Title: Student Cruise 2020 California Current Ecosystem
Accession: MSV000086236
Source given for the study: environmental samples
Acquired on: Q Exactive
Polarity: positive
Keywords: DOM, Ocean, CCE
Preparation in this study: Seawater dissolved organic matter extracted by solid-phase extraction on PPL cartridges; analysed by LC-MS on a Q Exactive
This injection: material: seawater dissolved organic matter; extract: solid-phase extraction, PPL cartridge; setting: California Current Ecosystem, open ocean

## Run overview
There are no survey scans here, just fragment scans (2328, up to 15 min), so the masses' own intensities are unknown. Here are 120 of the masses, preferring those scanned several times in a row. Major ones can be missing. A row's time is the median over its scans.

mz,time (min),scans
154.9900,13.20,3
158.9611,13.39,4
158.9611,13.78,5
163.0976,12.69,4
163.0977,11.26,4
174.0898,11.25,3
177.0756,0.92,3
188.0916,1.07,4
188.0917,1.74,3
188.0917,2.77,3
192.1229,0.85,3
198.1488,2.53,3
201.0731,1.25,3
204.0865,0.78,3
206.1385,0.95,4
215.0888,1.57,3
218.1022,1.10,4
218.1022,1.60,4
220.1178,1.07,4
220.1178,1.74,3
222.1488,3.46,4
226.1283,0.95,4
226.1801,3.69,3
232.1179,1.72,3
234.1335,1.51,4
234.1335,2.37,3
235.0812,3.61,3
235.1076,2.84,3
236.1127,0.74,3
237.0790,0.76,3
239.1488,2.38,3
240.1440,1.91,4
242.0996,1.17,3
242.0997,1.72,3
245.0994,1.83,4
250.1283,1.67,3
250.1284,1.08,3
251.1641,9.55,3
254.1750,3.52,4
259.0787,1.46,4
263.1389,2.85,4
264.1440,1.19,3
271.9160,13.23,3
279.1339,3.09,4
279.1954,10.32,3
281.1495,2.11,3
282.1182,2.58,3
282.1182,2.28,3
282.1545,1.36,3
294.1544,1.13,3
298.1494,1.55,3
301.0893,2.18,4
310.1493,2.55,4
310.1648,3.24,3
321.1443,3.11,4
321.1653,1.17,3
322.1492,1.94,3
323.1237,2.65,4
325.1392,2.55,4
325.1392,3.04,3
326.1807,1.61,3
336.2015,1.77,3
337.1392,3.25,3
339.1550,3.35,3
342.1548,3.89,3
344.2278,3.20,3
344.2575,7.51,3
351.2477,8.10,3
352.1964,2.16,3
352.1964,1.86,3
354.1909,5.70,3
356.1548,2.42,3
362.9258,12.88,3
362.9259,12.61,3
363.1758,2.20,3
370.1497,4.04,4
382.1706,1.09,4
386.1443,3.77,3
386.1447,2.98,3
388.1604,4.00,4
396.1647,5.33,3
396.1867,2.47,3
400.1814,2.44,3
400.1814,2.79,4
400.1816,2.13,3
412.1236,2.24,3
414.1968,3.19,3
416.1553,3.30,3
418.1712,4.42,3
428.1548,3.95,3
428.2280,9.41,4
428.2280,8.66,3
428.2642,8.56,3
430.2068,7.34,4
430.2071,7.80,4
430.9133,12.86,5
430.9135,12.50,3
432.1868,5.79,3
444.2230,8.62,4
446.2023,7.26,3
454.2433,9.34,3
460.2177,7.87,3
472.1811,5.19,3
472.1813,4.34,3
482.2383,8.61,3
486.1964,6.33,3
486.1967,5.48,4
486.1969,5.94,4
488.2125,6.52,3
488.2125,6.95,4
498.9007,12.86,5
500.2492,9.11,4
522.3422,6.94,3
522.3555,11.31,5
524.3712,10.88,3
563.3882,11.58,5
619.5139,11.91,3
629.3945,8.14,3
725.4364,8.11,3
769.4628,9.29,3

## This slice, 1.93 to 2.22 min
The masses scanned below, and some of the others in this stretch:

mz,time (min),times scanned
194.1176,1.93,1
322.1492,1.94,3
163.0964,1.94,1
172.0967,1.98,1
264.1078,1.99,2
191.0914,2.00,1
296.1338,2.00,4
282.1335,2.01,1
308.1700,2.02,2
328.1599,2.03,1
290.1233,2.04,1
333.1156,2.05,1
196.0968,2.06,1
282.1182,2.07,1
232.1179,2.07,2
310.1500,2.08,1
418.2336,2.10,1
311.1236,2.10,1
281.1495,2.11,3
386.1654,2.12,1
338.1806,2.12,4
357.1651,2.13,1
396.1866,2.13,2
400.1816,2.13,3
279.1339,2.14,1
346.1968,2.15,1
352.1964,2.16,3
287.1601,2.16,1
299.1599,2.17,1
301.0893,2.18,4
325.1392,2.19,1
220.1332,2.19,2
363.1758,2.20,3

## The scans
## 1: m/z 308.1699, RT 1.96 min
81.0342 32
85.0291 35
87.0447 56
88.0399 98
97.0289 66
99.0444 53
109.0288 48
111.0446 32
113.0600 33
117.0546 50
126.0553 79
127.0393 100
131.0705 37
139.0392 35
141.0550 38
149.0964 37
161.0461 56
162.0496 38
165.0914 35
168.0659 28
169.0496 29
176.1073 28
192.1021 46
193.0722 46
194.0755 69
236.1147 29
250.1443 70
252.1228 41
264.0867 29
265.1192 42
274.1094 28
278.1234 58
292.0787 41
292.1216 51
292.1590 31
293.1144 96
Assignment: Ion formula probably C13H26NO7+.
Annotated peaks: 278.1234 C11H20NO7+ (C2H6 lost) | 192.1021 C11H14NO2+ | 176.1073 C11H14NO+ | 169.0496 C8H9O4+ | 168.0659 C8H10NO3+ | 165.0914 C10H13O2+ | 149.0964 C10H13O+ | 141.0550 C7H9O3+ | 139.0392 C7H7O3+ | 131.0705 C6H11O3+ | 127.0393 C6H7O3+ | 117.0546 C5H9O3+ | 113.0600 C6H9O2+ | 111.0446 C6H7O2+ | 109.0288 C6H5O2+ | 99.0444 C5H7O2+ | 97.0289 C5H5O2+ | 87.0447 C4H7O2+ | 85.0291 C4H5O2+ | 81.0342 C5H5O+

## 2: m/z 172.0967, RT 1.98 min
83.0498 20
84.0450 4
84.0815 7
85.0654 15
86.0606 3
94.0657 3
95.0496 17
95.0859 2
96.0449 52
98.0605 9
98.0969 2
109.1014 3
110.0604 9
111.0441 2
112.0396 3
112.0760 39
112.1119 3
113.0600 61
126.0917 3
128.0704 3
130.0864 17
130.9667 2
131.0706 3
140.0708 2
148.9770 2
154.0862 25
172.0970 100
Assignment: Ion formula C8H14NO3+; adduct and structure open.
Annotated peaks: 172.0970 C8H14NO3+ precursor | 154.0862 C8H12NO2+ (H2O lost) | 131.0706 C6H11O3+ (C2H3N lost) | 130.0864 C6H12NO2+ (C2H2O lost) | 128.0704 C6H10NO2+ (C2H4O lost) | 126.0917 C7H12NO+ (CH2O2 lost) | 113.0600 C6H9O2+ (C2H5NO lost) | 112.0760 C6H10NO+ (C2H4O2 lost) | 112.0396 C5H6NO2+ (C3H8O lost) | 110.0604 C6H8NO+ (C2H6O2 lost) | 98.0605 C5H8NO+ (C3H6O2 lost) | 96.0449 C5H6NO+ (C3H8O2 lost) | 95.0496 C6H7O+ (C2H7NO2 lost) | 94.0657 C6H8N+ (C2H6O3 lost) | 86.0606 C4H8NO+ (C4H6O2 lost) | 85.0654 C5H9O+ (C3H5NO2 lost) | 84.0815 C5H10N+ (C3H4O3 lost) | 84.0450 C4H6NO+ (C4H8O2 lost) | 83.0498 C5H7O+ (C3H7NO2 lost)

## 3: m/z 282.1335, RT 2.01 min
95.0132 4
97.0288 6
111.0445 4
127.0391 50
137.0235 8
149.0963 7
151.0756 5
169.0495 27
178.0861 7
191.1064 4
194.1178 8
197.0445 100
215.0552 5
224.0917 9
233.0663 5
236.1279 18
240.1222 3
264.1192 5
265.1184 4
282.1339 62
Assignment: [M+H]+ of C14H19NO5; probably CC(=O)CC(C)NC(Cc1ccc(O)c(O)c1)C(=O)O or a near isomer.
Annotated peaks: 282.1339 C14H20NO5+ precursor | 236.1279 C13H18NO3+ (CH2O2 lost) | 224.0917 C11H14NO4+ (C3H6O lost) | 197.0445 C9H9O5+ (C5H11N lost) | 194.1178 C11H16NO2+ (C3H4O3 lost) | 178.0861 C10H12NO2+ | 169.0495 C8H9O4+ | 151.0756 C9H11O2+ | 149.0963 C10H13O+ | 137.0235 C7H5O3+ | 127.0391 C6H7O3+ | 111.0445 C6H7O2+ | 97.0288 C5H5O2+ | 95.0132 C5H3O2+

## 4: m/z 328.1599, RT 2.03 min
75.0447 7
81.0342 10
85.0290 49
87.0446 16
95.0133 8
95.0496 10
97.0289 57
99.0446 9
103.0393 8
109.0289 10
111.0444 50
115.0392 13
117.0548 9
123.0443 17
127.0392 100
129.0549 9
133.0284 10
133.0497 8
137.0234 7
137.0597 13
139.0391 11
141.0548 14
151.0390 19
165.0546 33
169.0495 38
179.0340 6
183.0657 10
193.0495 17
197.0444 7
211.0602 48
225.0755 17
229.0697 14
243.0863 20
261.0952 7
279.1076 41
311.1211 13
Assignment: Likely formula C12H22O9 ([M+NH4]+, ion C12H26NO9+). Likely class: Organooxygen compounds.
Annotated peaks: 279.1076 C11H19O8+ | 243.0863 C11H15O6+ | 225.0755 C11H13O5+ | 211.0602 C10H11O5+ | 197.0444 C9H9O5+ | 183.0657 C9H11O4+ | 179.0340 C9H7O4+ | 169.0495 C8H9O4+ | 165.0546 C9H9O3+ | 151.0390 C8H7O3+ | 141.0548 C7H9O3+ | 139.0391 C7H7O3+ | 137.0597 C8H9O2+ | 137.0234 C7H5O3+ | 133.0497 C5H9O4+ | 133.0284 C8H5O2+ | 129.0549 C6H9O3+ | 127.0392 C6H7O3+ | 123.0443 C7H7O2+ | 117.0548 C5H9O3+ | 115.0392 C5H7O3+ | 111.0444 C6H7O2+ | 109.0289 C6H5O2+ | 103.0393 C4H7O3+ | 99.0446 C5H7O2+ | 97.0289 C5H5O2+ | 95.0496 C6H7O+ | 95.0133 C5H3O2+ | 87.0446 C4H7O2+ | 85.0290 C4H5O2+ | 81.0342 C5H5O+ | 75.0447 C3H7O2+

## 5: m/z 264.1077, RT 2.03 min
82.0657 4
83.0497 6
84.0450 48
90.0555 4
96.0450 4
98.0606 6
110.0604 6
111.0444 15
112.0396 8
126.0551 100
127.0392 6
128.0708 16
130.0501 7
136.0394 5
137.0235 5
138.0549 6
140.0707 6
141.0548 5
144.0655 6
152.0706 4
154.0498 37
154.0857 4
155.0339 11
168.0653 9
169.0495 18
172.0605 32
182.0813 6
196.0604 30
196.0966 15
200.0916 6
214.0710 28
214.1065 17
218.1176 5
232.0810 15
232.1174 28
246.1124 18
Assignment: Likely formula C10H17NO7 ([M+H]+, ion C10H18NO7+).
Annotated peaks: 214.0710 C9H12NO5+ | 200.0916 C9H14NO4+ (CH2O2 + H2O lost) | 196.0604 C9H10NO4+ | 182.0813 C9H12NO3+ | 172.0605 C7H10NO4+ (C3H8O3 lost) | 169.0495 C8H9O4+ | 168.0653 C8H10NO3+ | 155.0339 C7H7O4+ | 154.0857 C8H12NO2+ | 154.0498 C7H8NO3+ | 152.0706 C8H10NO2+ | 144.0655 C6H10NO3+ | 141.0548 C7H9O3+ | 140.0707 C7H10NO2+ | 138.0549 C7H8NO2+ | 137.0235 C7H5O3+ | 136.0394 C7H6NO2+ | 130.0501 C5H8NO3+ | 128.0708 C6H10NO2+ | 127.0392 C6H7O3+ | 126.0551 C6H8NO2+ | 112.0396 C5H6NO2+ | 111.0444 C6H7O2+ | 110.0604 C6H8NO+ | 98.0606 C5H8NO+ | 90.0555 C3H8NO2+ | 84.0450 C4H6NO+ | 83.0497 C5H7O+

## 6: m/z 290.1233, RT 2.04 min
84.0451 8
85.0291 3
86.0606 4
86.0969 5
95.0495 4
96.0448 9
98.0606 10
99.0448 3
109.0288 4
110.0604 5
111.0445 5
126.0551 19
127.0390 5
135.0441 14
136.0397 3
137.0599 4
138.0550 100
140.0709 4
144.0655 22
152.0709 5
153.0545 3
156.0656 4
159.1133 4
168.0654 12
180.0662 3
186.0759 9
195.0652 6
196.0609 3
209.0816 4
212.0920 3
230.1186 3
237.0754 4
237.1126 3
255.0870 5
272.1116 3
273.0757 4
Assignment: Ion formula C12H20NO7+; adduct and structure open. Likely class: Organooxygen compounds.
Ranked candidates for C12H19NO7 [M+H]+: 13% C=C(C)C(=O)OC1OC(CO)C(O)C(O)C1NC(C)=O | 4% CC(=O)N(C(=O)C1CC1)C1C(O)OC(CO)C(O)C1O (in silico) | 3% C=C(C)C(=O)OCC1OC(O)C(NC(C)=O)C(O)C1O | 80% other
Annotated peaks: 255.0870 C12H15O6+ (H2O + NH3 lost) | 195.0652 C10H11O4+ | 186.0759 C8H12NO4+ | 168.0654 C8H10NO3+ | 152.0709 C8H10NO2+ | 144.0655 C6H10NO3+ | 138.0550 C7H8NO2+ | 135.0441 C8H7O2+ | 127.0390 C6H7O3+ | 126.0551 C6H8NO2+ | 111.0445 C6H7O2+ | 110.0604 C6H8NO+ | 98.0606 C5H8NO+ | 96.0448 C5H6NO+ | 86.0969 C5H12N+ | 86.0606 C4H8NO+ | 84.0451 C4H6NO+

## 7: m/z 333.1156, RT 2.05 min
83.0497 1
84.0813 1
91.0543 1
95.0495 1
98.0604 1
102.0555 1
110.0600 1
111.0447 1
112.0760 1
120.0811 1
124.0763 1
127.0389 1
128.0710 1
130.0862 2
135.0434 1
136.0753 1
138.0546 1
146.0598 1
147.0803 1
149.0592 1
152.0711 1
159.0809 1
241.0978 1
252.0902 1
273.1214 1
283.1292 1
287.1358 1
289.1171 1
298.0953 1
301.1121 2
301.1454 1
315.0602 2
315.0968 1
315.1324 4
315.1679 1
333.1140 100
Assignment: Comes out with scan 4, and the two masses fit one molecule, C12H22O9, as [M+NH4]+ there and [M+Na]+ here. From this scan alone: Small ions: 152.0711 C8H10NO2+, 130.0862 C6H12NO2+, 128.0710 C6H10NO2+, 127.0389 C6H7O3+, 124.0763 C7H10NO+, 120.0811 C8H10N+, 112.0760 C6H10NO+, 111.0447 C6H7O2+, 110.0600 C6H8NO+, 102.0555 C4H8NO2+, 98.0604 C5H8NO+, 95.0495 C6H7O+, 91.0543 C7H7+, 84.0813 C5H10N+, 83.0497 C5H7O+. Possible markers: 120.0811 (phenylalanine immonium), 91.0543 (benzyl or tropylium), 84.0813 (lysine or pipecolate immonium).

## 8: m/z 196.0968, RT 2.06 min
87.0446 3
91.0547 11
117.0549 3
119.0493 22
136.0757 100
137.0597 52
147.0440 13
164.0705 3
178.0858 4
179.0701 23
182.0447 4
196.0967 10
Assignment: C10H13NO3, seen as [M+H]+. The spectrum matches Tyrosine methyl ester, COC(=O)C(N)Cc1ccc(O)cc1 (MSI level 2). (Organic acids and derivatives > Carboxylic acids and derivatives).
Annotated peaks: 196.0967 C10H14NO3+ precursor | 179.0701 C10H11O3+ (NH3 lost) | 147.0440 C9H7O2+ | 137.0597 C8H9O2+ (C2H5NO lost) | 136.0757 C8H10NO+ tyrosine immonium | 119.0493 C8H7O+ (C2H7NO2 lost) | 117.0549 C5H9O3+ (C5H5N lost) | 91.0547 C7H7+ benzyl/tropylium

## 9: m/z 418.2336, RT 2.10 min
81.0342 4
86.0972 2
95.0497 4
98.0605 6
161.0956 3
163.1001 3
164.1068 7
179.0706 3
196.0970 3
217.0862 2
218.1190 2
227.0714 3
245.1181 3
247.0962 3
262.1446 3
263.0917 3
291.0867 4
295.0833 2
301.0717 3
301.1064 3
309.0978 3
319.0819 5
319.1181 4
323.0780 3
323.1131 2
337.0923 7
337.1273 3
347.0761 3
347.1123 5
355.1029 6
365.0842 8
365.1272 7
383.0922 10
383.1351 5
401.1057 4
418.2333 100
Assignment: Small ions: 98.0605 C5H8NO+, 95.0497 C6H7O+.

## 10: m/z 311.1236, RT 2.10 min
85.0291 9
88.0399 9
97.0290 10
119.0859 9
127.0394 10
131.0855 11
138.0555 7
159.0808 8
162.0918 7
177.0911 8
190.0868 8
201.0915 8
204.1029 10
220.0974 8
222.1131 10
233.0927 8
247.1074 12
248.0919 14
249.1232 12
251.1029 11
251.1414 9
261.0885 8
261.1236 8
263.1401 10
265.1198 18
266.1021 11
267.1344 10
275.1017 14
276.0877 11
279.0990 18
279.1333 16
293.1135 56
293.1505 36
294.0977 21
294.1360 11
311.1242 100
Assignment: Likely formula C14H18N2O6 ([M+H]+, ion C14H19N2O6+).
Ranked candidates for C14H18N2O6 [M+H]+: 20% NC(=O)CCC(NC(Cc1ccc(O)cc1)C(=O)O)C(=O)O | 4% O=C(O)CCCCN=CC=C1C=C(C(=O)O)NC(C(=O)O)C1 | 4% NC(CC(=O)O)C(=O)C1(CC(NC=O)C(=O)O)C=CC=CC1 | 72% other
Annotated peaks: 311.1242 C14H19N2O6+ precursor | 294.0977 C14H16NO6+ (NH3 lost) | 293.1135 C14H17N2O5+ (H2O lost) | 279.0990 C13H15N2O5+ (CH4O lost) | 276.0877 C14H14NO5+ (H2O + NH3 lost) | 267.1344 C13H19N2O4+ (CO2 lost) | 266.1021 C13H16NO5+ (CH3NO lost) | 265.1198 C13H17N2O4+ (CH2O2 lost) | 261.0885 C13H13N2O4+ | 251.1029 C12H15N2O4+ (C2H4O2 lost) | 249.1232 C13H17N2O3+ (CH2O3 lost) | 248.0919 C13H14NO4+ (CH5NO2 lost) | 247.1074 C13H15N2O3+ (CH2O2 + H2O lost) | 233.0927 C12H13N2O3+ (C2H6O3 lost) | 222.1131 C12H16NO3+ (C2H3NO3 lost) | 220.0974 C12H14NO3+ (C2H5NO3 lost) | 204.1029 C12H14NO2+ | 201.0915 C13H13O2+ | 190.0868 C11H12NO2+ | 177.0911 C11H13O2+ | 162.0918 C10H12NO+ | 159.0808 C11H11O+ | 138.0555 C7H8NO2+ | 131.0855 C10H11+ | 127.0394 C6H7O3+ | 119.0859 C9H11+ | 97.0290 C5H5O2+ | 88.0399 C3H6NO2+ | 85.0291 C4H5O2+

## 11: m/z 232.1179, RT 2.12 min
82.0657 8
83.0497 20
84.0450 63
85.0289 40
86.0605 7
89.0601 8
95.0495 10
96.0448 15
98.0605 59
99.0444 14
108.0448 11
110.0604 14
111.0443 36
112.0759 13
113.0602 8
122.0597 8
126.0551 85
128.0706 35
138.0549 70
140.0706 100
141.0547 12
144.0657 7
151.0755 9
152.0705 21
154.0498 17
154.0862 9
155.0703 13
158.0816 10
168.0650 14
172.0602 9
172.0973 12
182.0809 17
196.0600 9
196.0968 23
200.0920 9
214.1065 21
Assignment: Ion formula C10H18NO5+; adduct and structure open.
Annotated peaks: 200.0920 C9H14NO4+ (CH4O lost) | 196.0968 C10H14NO3+ (2 H2O lost) | 182.0809 C9H12NO3+ | 172.0973 C8H14NO3+ (C2H4O2 lost) | 172.0602 C7H10NO4+ (C3H8O lost) | 168.0650 C8H10NO3+ | 158.0816 C7H12NO3+ (C3H6O2 lost) | 155.0703 C8H11O3+ (C2H7NO2 lost) | 154.0862 C8H12NO2+ (C2H6O3 lost) | 154.0498 C7H8NO3+ | 152.0705 C8H10NO2+ | 151.0755 C9H11O2+ | 144.0657 C6H10NO3+ (C4H8O2 lost) | 141.0547 C7H9O3+ (C3H9NO2 lost) | 140.0706 C7H10NO2+ (C3H8O3 lost) | 138.0549 C7H8NO2+ | 128.0706 C6H10NO2+ | 126.0551 C6H8NO2+ | 122.0597 C7H8NO+ | 113.0602 C6H9O2+ | 112.0759 C6H10NO+ | 111.0443 C6H7O2+ | 110.0604 C6H8NO+ | 108.0448 C6H6NO+ | 99.0444 C5H7O2+ | 98.0605 C5H8NO+ | 96.0448 C5H6NO+ | 95.0495 C6H7O+ | 89.0601 C4H9O2+ | 86.0605 C4H8NO+ | 85.0289 C4H5O2+ | 84.0450 C4H6NO+ | 83.0497 C5H7O+ | 82.0657 C5H8N+

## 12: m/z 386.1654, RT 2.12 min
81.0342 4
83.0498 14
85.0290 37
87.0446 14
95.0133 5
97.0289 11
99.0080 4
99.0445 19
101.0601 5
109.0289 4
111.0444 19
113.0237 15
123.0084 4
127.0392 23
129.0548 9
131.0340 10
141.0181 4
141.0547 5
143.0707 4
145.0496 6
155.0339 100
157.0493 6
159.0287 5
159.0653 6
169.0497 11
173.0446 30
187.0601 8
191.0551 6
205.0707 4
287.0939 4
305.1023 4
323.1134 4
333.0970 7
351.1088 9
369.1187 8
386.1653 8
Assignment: Likely formula C14H24O11 ([M+NH4]+, ion C14H28NO11+). Likely class: Organooxygen compounds.
Annotated peaks: 386.1653 C14H28NO11+ precursor | 191.0551 C7H11O6+ | 187.0601 C8H11O5+ | 173.0446 C7H9O5+ | 169.0497 C8H9O4+ | 159.0653 C7H11O4+ | 159.0287 C6H7O5+ | 157.0493 C7H9O4+ | 155.0339 C7H7O4+ | 145.0496 C6H9O4+ | 141.0547 C7H9O3+ | 141.0181 C6H5O4+ | 131.0340 C5H7O4+ | 129.0548 C6H9O3+ | 127.0392 C6H7O3+ | 113.0237 C5H5O3+ | 111.0444 C6H7O2+ | 101.0601 C5H9O2+ | 99.0445 C5H7O2+ | 97.0289 C5H5O2+ | 95.0133 C5H3O2+ | 87.0446 C4H7O2+ | 85.0290 C4H5O2+ | 83.0498 C5H7O+

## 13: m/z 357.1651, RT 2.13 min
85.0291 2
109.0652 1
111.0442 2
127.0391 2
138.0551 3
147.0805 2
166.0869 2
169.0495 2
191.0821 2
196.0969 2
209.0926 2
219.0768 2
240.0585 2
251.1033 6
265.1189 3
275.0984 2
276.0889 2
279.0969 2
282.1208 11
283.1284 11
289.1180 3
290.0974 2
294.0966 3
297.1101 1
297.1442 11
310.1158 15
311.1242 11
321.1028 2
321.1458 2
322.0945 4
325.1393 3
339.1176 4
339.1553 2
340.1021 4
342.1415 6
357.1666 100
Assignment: Ion formula probably C16H25N2O7+.

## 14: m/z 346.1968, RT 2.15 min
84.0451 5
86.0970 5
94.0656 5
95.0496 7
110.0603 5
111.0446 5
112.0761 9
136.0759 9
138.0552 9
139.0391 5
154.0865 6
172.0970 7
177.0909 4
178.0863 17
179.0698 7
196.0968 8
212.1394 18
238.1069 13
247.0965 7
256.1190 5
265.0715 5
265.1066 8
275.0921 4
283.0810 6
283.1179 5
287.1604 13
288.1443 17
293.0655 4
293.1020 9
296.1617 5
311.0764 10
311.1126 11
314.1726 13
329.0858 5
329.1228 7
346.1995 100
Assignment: Ion formula probably C15H28N3O6+.
Annotated peaks: 346.1995 C15H28N3O6+ precursor | 314.1726 C14H24N3O5+ (CH4O lost) | 296.1617 C14H22N3O4+ | 288.1443 C13H22NO6+ (C2H6N2 lost) | 287.1604 C13H23N2O5+ (C2H5NO lost) | 256.1190 C12H18NO5+ (C3H10N2O lost) | 212.1394 C10H18N3O2+ | 196.0968 C10H14NO3+ | 178.0863 C10H12NO2+ | 177.0909 C11H13O2+ | 172.0970 C8H14NO3+ | 154.0865 C8H12NO2+ | 139.0391 C7H7O3+ | 138.0552 C7H8NO2+ | 136.0759 C8H10NO+ | 112.0761 C6H10NO+ | 111.0446 C6H7O2+ | 110.0603 C6H8NO+ | 95.0496 C6H7O+ | 94.0656 C6H8N+ | 86.0970 C5H12N+ | 84.0451 C4H6NO+

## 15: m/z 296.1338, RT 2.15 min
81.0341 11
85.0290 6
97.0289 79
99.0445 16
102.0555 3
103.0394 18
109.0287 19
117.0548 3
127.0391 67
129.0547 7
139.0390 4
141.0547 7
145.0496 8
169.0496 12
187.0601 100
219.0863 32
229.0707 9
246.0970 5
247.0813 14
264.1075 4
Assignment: Likely formula C11H18O8 ([M+NH4]+, ion C11H22NO8+).
Annotated peaks: 247.0813 C10H15O7+ | 246.0970 C10H16NO6+ | 229.0707 C10H13O6+ | 219.0863 C9H15O6+ (C2H7NO2 lost) | 187.0601 C8H11O5+ | 169.0496 C8H9O4+ | 145.0496 C6H9O4+ | 141.0547 C7H9O3+ | 129.0547 C6H9O3+ | 127.0391 C6H7O3+ | 109.0287 C6H5O2+ | 103.0394 C4H7O3+ | 99.0445 C5H7O2+ | 97.0289 C5H5O2+ | 85.0290 C4H5O2+ | 81.0341 C5H5O+

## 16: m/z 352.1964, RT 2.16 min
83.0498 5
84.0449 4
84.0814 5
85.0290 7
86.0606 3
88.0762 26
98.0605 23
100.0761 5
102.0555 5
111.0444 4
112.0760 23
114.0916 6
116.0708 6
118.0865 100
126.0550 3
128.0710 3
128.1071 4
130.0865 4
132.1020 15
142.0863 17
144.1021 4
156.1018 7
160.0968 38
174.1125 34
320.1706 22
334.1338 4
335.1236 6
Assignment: Likely formula C15H29NO8 ([M+H]+, ion C15H30NO8+). Likely class: Organooxygen compounds.
Annotated peaks: 320.1706 C14H26NO7+ (CH4O lost) | 174.1125 C8H16NO3+ | 160.0968 C7H14NO3+ | 156.1018 C8H14NO2+ | 144.1021 C7H14NO2+ | 142.0863 C7H12NO2+ | 132.1020 C6H14NO2+ | 130.0865 C6H12NO2+ | 128.1071 C7H14NO+ | 118.0865 C5H12NO2+ | 116.0708 C5H10NO2+ | 114.0916 C6H12NO+ | 112.0760 C6H10NO+ | 111.0444 C6H7O2+ | 102.0555 C4H8NO2+ | 100.0761 C5H10NO+ | 98.0605 C5H8NO+ | 88.0762 C4H10NO+ | 85.0290 C4H5O2+ | 84.0814 C5H10N+ | 84.0449 C4H6NO+ | 83.0498 C5H7O+

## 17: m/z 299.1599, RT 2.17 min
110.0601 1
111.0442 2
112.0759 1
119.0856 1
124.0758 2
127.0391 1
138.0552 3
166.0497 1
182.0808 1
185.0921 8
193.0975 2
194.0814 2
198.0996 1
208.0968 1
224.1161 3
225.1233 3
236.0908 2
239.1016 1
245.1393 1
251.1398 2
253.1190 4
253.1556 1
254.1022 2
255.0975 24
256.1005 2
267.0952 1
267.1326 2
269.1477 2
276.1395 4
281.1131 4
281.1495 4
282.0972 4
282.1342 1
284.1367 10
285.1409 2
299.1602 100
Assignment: Likely formula C14H22N2O5 ([M+H]+, ion C14H23N2O5+).
Annotated peaks: 299.1602 C14H23N2O5+ precursor | 284.1367 C13H20N2O5+• | 282.1342 C14H20NO5+ (NH3 lost) | 281.1495 C14H21N2O4+ (H2O lost) | 255.0975 C11H15N2O5+ (C3H8 lost) | 254.1022 C12H16NO5+ (C2H7N lost) | 253.1556 C13H21N2O3+ (CH2O2 lost) | 253.1190 C12H17N2O4+ (C2H6O lost) | 251.1398 C13H19N2O3+ (CH4O2 lost) | 245.1393 C12H21O5+ (C2H2N2 lost) | 225.1233 C11H17N2O3+ (C3H6O2 lost) | 224.1161 C11H16N2O3+• | 208.0968 C11H14NO3+ (C3H9NO2 lost) | 194.0814 C10H12NO3+ | 193.0975 C10H13N2O2+ | 185.0921 C8H13N2O3+ | 182.0808 C9H12NO3+ | 166.0497 C8H8NO3+ | 138.0552 C7H8NO2+ | 127.0391 C6H7O3+ | 124.0758 C7H10NO+ | 119.0856 C9H11+ | 112.0759 C6H10NO+ | 111.0442 C6H7O2+ | 110.0601 C6H8NO+

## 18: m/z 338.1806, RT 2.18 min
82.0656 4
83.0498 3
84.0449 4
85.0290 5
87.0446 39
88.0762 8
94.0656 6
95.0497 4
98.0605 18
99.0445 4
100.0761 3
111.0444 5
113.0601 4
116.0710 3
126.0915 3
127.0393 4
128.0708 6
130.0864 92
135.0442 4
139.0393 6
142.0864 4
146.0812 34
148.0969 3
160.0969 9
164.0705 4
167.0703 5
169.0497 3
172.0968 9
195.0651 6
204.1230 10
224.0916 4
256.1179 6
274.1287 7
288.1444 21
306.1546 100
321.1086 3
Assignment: Likely formula C14H27NO8 ([M+H]+, ion C14H28NO8+). Likely class: Organooxygen compounds.
Annotated peaks: 288.1444 C13H22NO6+ | 274.1287 C12H20NO6+ | 256.1179 C12H18NO5+ | 224.0916 C11H14NO4+ | 204.1230 C9H18NO4+ | 172.0968 C8H14NO3+ | 167.0703 C9H11O3+ | 160.0969 C7H14NO3+ | 146.0812 C6H12NO3+ | 139.0393 C7H7O3+ | 135.0442 C8H7O2+ | 130.0864 C6H12NO2+ | 128.0708 C6H10NO2+ | 127.0393 C6H7O3+ | 111.0444 C6H7O2+ | 99.0445 C5H7O2+ | 98.0605 C5H8NO+ | 94.0656 C6H8N+ | 88.0762 C4H10NO+ | 87.0446 C4H7O2+ | 85.0290 C4H5O2+ | 84.0449 C4H6NO+

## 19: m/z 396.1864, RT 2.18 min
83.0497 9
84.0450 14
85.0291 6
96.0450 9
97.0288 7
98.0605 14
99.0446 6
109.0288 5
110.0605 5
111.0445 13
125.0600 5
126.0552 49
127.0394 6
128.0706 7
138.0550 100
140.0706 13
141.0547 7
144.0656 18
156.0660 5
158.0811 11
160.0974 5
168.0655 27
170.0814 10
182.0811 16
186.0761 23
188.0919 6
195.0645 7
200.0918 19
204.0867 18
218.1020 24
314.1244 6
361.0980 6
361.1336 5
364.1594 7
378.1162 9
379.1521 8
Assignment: Tentatively COC1OC(C)C(OC2OC(CO)C(O)C(OC)C2NC(C)=O)C(O)C1O or a related isomer (C16H29NO10, [M+H]+).
Annotated peaks: 314.1244 C14H20NO7+ | 218.1020 C9H16NO5+ | 204.0867 C8H14NO5+ | 200.0918 C9H14NO4+ | 188.0919 C8H14NO4+ | 186.0761 C8H12NO4+ | 182.0811 C9H12NO3+ | 170.0814 C8H12NO3+ | 168.0655 C8H10NO3+ | 160.0974 C7H14NO3+ | 158.0811 C7H12NO3+ | 156.0660 C7H10NO3+ | 144.0656 C6H10NO3+ | 141.0547 C7H9O3+ | 140.0706 C7H10NO2+ | 138.0550 C7H8NO2+ | 128.0706 C6H10NO2+ | 127.0394 C6H7O3+ | 126.0552 C6H8NO2+ | 125.0600 C7H9O2+ | 111.0445 C6H7O2+ | 110.0605 C6H8NO+ | 109.0288 C6H5O2+ | 99.0446 C5H7O2+ | 98.0605 C5H8NO+ | 97.0288 C5H5O2+ | 96.0450 C5H6NO+ | 85.0291 C4H5O2+ | 84.0450 C4H6NO+ | 83.0497 C5H7O+

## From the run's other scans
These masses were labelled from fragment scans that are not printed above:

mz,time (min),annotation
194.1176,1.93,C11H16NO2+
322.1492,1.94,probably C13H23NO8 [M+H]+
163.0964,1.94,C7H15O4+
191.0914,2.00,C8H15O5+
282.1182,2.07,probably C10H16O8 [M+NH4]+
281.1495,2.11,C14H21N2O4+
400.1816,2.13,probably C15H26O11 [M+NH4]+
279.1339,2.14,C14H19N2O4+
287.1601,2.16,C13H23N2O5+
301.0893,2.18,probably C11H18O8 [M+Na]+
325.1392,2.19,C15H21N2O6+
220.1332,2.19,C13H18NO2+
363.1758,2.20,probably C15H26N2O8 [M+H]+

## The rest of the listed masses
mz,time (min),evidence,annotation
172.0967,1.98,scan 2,C8H14NO3+
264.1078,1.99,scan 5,probably C10H17NO7 [M+H]+
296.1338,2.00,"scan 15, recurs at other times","probably C11H18O8 [M+NH4]+ (perhaps background, or a peak's tail)"
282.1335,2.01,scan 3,"likely CC(=O)CC(C)NC(Cc1ccc(O)c(O)c1)C(=O)O or an isomer, C14H19NO5 [M+H]+"
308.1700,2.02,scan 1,"tentatively C13H26NO7+, in a PEG-type series, so probably a contaminant"
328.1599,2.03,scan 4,probably C12H22O9 [M+NH4]+
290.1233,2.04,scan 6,C12H20NO7+
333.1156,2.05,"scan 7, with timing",probably [M+Na]+ of the molecule that gives 328.1599 (C12H22O9)
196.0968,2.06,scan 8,"putatively Tyrosine methyl ester, C10H13NO3 [M+H]+"
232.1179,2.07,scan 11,C10H18NO5+
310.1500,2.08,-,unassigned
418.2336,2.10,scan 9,unassigned
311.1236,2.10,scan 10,probably C14H18N2O6 [M+H]+
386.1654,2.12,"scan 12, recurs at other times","probably C14H24O11 [M+NH4]+ (perhaps background, or a peak's tail)"
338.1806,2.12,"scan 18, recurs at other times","probably C14H27NO8 [M+H]+ (perhaps background, or a peak's tail)"
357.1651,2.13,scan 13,tentatively C16H25N2O7+
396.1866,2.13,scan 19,"tentatively COC1OC(C)C(OC2OC(CO)C(O)C(OC)C2NC(C)=O)C(O)C1O or an isomer, C16H29NO10 [M+H]+"
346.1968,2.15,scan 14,tentatively C15H28N3O6+
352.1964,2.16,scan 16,"probably C15H29NO8 [M+H]+, in a PEG-type series, so probably a contaminant"
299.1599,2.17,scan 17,probably C14H22N2O5 [M+H]+

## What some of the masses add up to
- At 2.03 min, 2 masses probably come from one molecule, C12H22O9: 328.1599 [M+NH4]+ and 333.1156 [M+Na]+.